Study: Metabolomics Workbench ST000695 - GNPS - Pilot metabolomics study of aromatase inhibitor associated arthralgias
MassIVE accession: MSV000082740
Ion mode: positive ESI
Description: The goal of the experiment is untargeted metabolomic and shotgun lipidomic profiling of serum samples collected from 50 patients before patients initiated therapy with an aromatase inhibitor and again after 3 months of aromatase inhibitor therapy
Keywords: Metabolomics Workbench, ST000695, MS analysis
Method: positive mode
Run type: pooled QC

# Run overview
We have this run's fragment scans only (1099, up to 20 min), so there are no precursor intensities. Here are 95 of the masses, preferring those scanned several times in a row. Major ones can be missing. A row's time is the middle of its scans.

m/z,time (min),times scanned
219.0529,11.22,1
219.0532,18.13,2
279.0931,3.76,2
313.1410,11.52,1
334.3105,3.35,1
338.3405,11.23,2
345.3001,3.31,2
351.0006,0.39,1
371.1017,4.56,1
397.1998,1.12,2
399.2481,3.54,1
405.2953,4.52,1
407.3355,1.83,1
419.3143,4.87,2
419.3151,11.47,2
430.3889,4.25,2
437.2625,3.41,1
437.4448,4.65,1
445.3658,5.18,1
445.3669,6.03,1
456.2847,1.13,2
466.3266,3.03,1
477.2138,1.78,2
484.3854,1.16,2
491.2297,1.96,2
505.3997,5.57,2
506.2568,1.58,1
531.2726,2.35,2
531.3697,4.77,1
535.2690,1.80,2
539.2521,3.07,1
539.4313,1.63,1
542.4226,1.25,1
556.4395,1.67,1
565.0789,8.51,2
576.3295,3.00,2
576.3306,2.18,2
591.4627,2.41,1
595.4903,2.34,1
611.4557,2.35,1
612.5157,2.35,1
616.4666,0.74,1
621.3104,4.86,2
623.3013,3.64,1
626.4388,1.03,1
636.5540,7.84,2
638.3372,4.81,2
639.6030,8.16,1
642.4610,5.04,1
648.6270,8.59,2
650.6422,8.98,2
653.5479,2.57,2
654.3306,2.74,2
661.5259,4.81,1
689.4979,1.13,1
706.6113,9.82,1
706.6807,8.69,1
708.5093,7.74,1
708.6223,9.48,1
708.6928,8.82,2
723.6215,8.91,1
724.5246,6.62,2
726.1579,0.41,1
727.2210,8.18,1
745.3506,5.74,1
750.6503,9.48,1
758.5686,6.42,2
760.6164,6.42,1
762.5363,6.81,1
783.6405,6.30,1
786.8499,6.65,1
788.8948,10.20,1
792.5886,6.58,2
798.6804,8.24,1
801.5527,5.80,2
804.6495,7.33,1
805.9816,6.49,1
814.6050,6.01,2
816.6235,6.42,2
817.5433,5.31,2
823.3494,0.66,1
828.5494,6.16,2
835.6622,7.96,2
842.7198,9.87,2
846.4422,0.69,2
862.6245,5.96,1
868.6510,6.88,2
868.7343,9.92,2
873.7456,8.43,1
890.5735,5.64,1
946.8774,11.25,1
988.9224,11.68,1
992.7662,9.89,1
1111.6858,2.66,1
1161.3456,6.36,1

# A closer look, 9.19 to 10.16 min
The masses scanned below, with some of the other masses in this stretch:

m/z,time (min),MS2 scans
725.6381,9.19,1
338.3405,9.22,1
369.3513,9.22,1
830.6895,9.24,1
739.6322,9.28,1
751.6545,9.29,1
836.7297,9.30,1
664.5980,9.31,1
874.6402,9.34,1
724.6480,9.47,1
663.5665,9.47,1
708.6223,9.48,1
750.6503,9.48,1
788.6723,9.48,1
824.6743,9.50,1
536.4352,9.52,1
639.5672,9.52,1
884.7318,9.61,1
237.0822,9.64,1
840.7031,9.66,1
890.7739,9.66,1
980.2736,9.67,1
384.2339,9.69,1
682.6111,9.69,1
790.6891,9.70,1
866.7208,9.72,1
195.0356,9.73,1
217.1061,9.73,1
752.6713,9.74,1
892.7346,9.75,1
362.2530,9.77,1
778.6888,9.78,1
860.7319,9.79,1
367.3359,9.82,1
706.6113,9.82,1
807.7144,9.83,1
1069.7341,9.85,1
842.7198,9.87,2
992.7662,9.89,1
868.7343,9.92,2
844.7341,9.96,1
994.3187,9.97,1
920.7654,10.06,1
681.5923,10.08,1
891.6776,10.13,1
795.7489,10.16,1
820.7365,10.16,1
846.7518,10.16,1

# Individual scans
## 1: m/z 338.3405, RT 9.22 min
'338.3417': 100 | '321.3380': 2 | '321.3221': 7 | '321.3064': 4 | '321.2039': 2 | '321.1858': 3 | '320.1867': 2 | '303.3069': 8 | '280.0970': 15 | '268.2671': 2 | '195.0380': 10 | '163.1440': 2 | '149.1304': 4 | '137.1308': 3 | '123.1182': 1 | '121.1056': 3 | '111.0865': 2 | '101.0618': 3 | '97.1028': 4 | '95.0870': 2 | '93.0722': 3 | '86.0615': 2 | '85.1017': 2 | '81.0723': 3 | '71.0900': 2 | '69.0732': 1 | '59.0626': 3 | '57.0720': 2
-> Best ion formula, uncertain: C22H44NO+.

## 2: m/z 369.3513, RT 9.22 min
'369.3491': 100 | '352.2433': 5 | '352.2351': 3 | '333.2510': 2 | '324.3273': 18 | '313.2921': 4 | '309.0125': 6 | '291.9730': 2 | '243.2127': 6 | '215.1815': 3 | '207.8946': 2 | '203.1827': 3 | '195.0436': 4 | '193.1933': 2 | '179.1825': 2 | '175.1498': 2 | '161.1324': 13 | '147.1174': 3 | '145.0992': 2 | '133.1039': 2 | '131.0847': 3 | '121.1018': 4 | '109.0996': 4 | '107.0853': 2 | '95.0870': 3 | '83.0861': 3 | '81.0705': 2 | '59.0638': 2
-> Best ion formula, uncertain: C27H45+.

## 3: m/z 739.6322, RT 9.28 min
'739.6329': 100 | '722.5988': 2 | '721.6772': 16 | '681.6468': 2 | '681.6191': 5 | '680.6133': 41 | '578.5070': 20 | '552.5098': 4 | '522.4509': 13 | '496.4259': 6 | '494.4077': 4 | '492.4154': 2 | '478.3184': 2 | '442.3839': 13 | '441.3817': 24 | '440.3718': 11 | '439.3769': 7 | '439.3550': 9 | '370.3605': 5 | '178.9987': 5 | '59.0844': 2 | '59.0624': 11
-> Best ion formula, uncertain: C47H83N2O4+. Another ion of the same compound would help confirm this. Estimated probability 0.59.
Annotated peaks: m/z 739.6329 C47H83N2O4+ (precursor); m/z 680.6133 C46H80O3+•; m/z 578.5070 C40H66O2+•; m/z 522.4509 C32H60NO4+; m/z 442.3839 C30H50O2+•; m/z 440.3718 C26H50NO4+; m/z 439.3769 C27H51O4+; m/z 370.3605 C27H46+•

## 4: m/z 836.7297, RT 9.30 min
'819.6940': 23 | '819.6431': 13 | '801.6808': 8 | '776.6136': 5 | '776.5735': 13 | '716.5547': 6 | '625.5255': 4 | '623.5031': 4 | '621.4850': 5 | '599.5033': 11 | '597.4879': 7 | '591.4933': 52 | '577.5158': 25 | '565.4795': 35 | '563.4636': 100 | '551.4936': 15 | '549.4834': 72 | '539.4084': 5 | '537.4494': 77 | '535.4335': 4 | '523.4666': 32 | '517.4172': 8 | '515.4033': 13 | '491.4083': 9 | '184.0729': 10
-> The ion is C51H98NO7+. A better scan would help confirm this.

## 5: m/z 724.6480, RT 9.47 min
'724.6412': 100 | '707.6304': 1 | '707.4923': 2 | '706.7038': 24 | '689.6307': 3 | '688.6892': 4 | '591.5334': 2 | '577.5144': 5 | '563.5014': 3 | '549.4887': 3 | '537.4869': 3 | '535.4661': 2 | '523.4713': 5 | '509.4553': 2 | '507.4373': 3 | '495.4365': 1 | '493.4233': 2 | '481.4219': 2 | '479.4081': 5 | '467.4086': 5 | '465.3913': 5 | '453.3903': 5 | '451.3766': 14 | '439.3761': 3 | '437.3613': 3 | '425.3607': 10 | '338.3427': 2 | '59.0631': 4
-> Best ion formula, uncertain: C44H86NO6+. A better scan would help confirm this. Estimated probability 0.78.
Annotated peaks: m/z 724.6412 C44H86NO6+ (precursor); m/z 689.6307 C44H83NO4+•; m/z 591.5334 C38H71O4+; m/z 563.5014 C36H67O4+; m/z 549.4887 C35H65O4+; m/z 537.4869 C34H65O4+; m/z 523.4713 C33H63O4+; m/z 509.4553 C32H61O4+; m/z 493.4233 C31H57O4+; m/z 479.4081 C30H55O4+; m/z 467.4086 C29H55O4+; m/z 465.3913 C29H53O4+; m/z 451.3766 C28H51O4+; m/z 439.3761 C27H51O4+; m/z 437.3613 C27H49O4+; m/z 425.3607 C26H49O4+; m/z 338.3427 C22H44NO+

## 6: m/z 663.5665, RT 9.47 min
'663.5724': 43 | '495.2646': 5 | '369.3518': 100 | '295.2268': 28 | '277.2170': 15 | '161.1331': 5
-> C45H75O3+; most likely C45H74O3 as [M+H]+. No structure assigned. Estimated probability 0.99. Likely class: Steroids and steroid derivatives.
Ranked candidates for C45H74O3 [M+H]+: CCCCCc1oc(CCCCCCC(=O)OC2CCC3(C)C(=CCC4C3CCC3(C)C(C(C)CCCC(C)C)CCC43)C2)c(C)c1C 14%; something else 86%
Annotated peaks: m/z 663.5724 C45H75O3+ (precursor); m/z 369.3518 C27H45+; m/z 295.2268 C18H31O3+; m/z 277.2170 C18H29O2+; m/z 161.1331 C12H17+

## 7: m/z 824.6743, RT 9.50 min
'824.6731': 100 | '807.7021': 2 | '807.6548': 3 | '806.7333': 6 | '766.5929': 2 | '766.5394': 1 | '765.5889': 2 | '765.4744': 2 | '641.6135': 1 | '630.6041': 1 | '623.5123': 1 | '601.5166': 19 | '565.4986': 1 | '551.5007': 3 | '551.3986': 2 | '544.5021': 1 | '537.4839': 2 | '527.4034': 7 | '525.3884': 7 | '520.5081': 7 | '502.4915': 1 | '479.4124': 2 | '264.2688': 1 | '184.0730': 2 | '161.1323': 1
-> Best ion formula, uncertain: C52H90NO6+. A better scan would help confirm this. Estimated probability 0.88.
Annotated peaks: m/z 824.6731 C52H90NO6+ (precursor); m/z 807.6548 C52H87O6+ (loss of NH3); m/z 630.6041 C38H80NO5+; m/z 601.5166 C39H69O4+; m/z 565.4986 C39H65O2+; m/z 551.5007 C35H67O4+; m/z 520.5081 C34H66NO2+; m/z 264.2688 C18H34N+; m/z 161.1323 C12H17+

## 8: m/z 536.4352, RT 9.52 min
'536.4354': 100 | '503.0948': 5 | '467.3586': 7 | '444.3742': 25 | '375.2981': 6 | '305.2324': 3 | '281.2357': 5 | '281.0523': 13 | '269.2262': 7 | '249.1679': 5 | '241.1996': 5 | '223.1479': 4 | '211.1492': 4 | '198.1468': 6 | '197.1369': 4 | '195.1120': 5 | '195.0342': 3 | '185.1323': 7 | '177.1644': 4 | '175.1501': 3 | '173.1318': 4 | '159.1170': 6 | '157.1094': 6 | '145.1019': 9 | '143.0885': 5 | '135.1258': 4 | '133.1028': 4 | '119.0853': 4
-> Low-mass fragments fit 159.1170 C12H15+, 145.1019 C11H13+, 119.0853 C9H11+. No formula scored well. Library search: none.

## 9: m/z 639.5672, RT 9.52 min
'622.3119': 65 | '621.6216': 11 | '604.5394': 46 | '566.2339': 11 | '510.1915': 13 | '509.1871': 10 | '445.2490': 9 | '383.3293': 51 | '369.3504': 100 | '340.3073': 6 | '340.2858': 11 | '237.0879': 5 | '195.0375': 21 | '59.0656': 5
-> Best ion formula, uncertain: C43H75O3+. Another ion of the same compound would help confirm this.

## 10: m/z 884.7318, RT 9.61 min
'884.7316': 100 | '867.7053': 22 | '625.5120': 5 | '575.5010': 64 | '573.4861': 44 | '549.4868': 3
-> Best ion formula, uncertain: C55H98NO7+.
Annotated peaks: m/z 884.7316 C55H98NO7+ (precursor); m/z 867.7053 C55H95O7+ (loss of NH3); m/z 575.5010 C37H67O4+; m/z 573.4861 C37H65O4+; m/z 549.4868 C35H65O4+

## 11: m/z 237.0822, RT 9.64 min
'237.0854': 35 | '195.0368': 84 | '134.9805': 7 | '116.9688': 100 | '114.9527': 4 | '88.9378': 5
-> Likely inorganic or metal-containing ion. Estimated probability 0.93.

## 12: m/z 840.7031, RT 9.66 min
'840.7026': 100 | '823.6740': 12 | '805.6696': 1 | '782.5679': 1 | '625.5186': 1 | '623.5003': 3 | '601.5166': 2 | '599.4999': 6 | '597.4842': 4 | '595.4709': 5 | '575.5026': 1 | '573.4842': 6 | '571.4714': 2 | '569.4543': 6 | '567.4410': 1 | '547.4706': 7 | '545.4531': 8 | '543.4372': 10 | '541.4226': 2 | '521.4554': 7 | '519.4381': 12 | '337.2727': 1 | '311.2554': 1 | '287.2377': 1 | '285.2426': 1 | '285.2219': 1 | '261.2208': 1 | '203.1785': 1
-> The ion is C53H94NO6+. Estimated probability 0.95. Likely class: Glycerolipids.
Annotated peaks: m/z 840.7026 C53H94NO6+ (precursor); m/z 805.6696 C53H89O5+ (loss of H2O + NH3); m/z 625.5186 C41H69O4+; m/z 623.5003 C41H67O4+; m/z 601.5166 C39H69O4+; m/z 599.4999 C39H67O4+; m/z 595.4709 C39H63O4+; m/z 575.5026 C37H67O4+; m/z 571.4714 C37H63O4+; m/z 569.4543 C37H61O4+; m/z 567.4410 C37H59O4+; m/z 547.4706 C35H63O4+; m/z 541.4226 C35H57O4+; m/z 521.4554 C33H61O4+; m/z 519.4381 C33H59O4+; m/z 337.2727 C21H37O3+; m/z 287.2377 C20H31O+; m/z 285.2426 C17H33O3+; m/z 285.2219 C20H29O+; m/z 261.2208 C18H29O+; m/z 203.1785 C15H23+

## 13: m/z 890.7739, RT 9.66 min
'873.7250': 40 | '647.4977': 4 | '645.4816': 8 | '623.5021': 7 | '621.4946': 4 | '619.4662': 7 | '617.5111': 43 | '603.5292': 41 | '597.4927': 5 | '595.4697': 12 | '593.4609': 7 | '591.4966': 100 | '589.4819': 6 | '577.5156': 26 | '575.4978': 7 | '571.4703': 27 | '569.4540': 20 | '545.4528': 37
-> The ion is C55H104NO7+. A better scan would help confirm this.

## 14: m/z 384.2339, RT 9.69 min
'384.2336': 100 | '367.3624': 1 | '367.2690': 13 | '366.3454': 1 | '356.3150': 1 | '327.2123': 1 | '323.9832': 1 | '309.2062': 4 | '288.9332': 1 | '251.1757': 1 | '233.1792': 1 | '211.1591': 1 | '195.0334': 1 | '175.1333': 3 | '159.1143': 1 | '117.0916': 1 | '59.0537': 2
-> The ion is C18H35NNaO6+. Another ion of the same compound would help confirm this.

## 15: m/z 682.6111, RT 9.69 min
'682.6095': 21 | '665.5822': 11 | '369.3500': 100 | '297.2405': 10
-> Best ion formula, uncertain: C45H80NO3+. Another ion of the same compound would help confirm this. Estimated probability 0.74.
Annotated peaks: m/z 682.6095 C45H80NO3+ (precursor); m/z 369.3500 C27H45+

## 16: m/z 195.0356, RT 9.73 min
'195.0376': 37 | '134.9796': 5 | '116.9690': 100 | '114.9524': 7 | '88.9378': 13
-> Likely inorganic or metal-containing ion. Estimated probability 0.80.

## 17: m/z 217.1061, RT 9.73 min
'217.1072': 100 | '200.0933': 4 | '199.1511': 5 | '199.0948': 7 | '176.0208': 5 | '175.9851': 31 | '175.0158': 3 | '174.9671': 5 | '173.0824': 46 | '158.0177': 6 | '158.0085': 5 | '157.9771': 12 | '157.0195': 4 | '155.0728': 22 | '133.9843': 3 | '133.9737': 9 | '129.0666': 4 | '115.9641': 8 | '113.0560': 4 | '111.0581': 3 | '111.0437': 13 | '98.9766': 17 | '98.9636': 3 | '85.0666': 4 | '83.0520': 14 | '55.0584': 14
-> Best ion formula, uncertain: C10H17O5+. The call may need more than this one scan.

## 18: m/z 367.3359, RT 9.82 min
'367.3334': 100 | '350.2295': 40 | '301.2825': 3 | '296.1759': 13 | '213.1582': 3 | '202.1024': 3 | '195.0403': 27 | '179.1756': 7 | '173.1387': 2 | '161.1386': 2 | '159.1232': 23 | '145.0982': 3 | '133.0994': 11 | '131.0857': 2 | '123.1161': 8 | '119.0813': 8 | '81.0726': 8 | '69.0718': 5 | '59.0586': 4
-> Low-mass fragments fit 159.1232 C6H15N4O+, 131.0857 C10H11+, 119.0813 C4H11N2O2+. No formula scored well. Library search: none.

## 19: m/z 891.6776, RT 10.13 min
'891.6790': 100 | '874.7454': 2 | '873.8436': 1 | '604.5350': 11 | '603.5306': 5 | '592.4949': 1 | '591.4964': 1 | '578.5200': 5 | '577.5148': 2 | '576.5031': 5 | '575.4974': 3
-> Best ion formula, uncertain: C55H96KO6+.
Annotated peaks: m/z 891.6790 C55H96KO6+ (precursor); m/z 604.5350 C41H73K+•; m/z 603.5306 C41H72K+; m/z 591.4964 C37H67O5+; m/z 578.5200 C39H71K+•; m/z 577.5148 C39H70K+; m/z 576.5031 C39H69K+•; m/z 575.4974 C39H68K+

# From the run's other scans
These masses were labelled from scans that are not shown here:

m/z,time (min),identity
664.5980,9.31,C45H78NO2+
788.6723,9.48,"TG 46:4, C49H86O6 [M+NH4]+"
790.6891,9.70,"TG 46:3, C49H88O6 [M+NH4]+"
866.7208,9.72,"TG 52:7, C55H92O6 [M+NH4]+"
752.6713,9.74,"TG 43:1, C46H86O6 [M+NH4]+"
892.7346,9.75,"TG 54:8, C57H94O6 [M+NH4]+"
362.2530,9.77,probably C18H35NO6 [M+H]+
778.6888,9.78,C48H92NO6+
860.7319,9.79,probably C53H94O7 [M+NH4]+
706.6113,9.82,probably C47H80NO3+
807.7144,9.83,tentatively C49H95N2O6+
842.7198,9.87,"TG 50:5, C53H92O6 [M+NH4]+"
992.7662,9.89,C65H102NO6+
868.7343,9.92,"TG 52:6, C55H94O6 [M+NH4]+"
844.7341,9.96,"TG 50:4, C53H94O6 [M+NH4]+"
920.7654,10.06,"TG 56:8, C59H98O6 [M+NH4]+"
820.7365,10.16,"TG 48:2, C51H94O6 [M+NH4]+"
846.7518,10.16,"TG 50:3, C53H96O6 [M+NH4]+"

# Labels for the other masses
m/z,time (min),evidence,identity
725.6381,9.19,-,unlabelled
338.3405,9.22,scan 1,tentatively C22H44NO+
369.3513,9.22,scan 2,tentatively C27H45+
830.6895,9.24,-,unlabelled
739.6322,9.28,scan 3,tentatively C47H83N2O4+
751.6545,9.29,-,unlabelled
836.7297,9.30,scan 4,probably C51H98NO7+
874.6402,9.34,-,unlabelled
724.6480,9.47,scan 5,tentatively C44H86NO6+
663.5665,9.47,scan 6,probably C45H74O3 [M+H]+
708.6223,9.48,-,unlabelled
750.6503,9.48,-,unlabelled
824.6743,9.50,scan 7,tentatively C52H90NO6+
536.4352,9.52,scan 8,unlabelled
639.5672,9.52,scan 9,tentatively C43H75O3+
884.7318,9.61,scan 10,tentatively C55H98NO7+
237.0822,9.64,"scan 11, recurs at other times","probably an inorganic or metal-containing ion (perhaps background, or a peak's tail)"
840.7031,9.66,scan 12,C53H94NO6+
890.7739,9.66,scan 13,probably C55H104NO7+
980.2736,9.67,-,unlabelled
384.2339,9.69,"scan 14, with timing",probably [M+Na]+ of the molecule that gives 362.2530 (C18H35NO6)
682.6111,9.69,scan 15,tentatively C45H80NO3+
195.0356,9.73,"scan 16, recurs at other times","probably an inorganic or metal-containing ion (perhaps background, or a peak's tail)"
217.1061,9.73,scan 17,tentatively C10H17O5+
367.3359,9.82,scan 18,unlabelled
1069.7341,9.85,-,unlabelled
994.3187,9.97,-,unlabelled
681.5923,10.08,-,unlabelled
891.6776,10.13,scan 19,tentatively C55H96KO6+
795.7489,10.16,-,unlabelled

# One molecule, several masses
- At 9.77 min, 2 masses probably come from one molecule, C18H35NO6: 362.2530 [M+H]+ and 384.2339 [M+Na]+.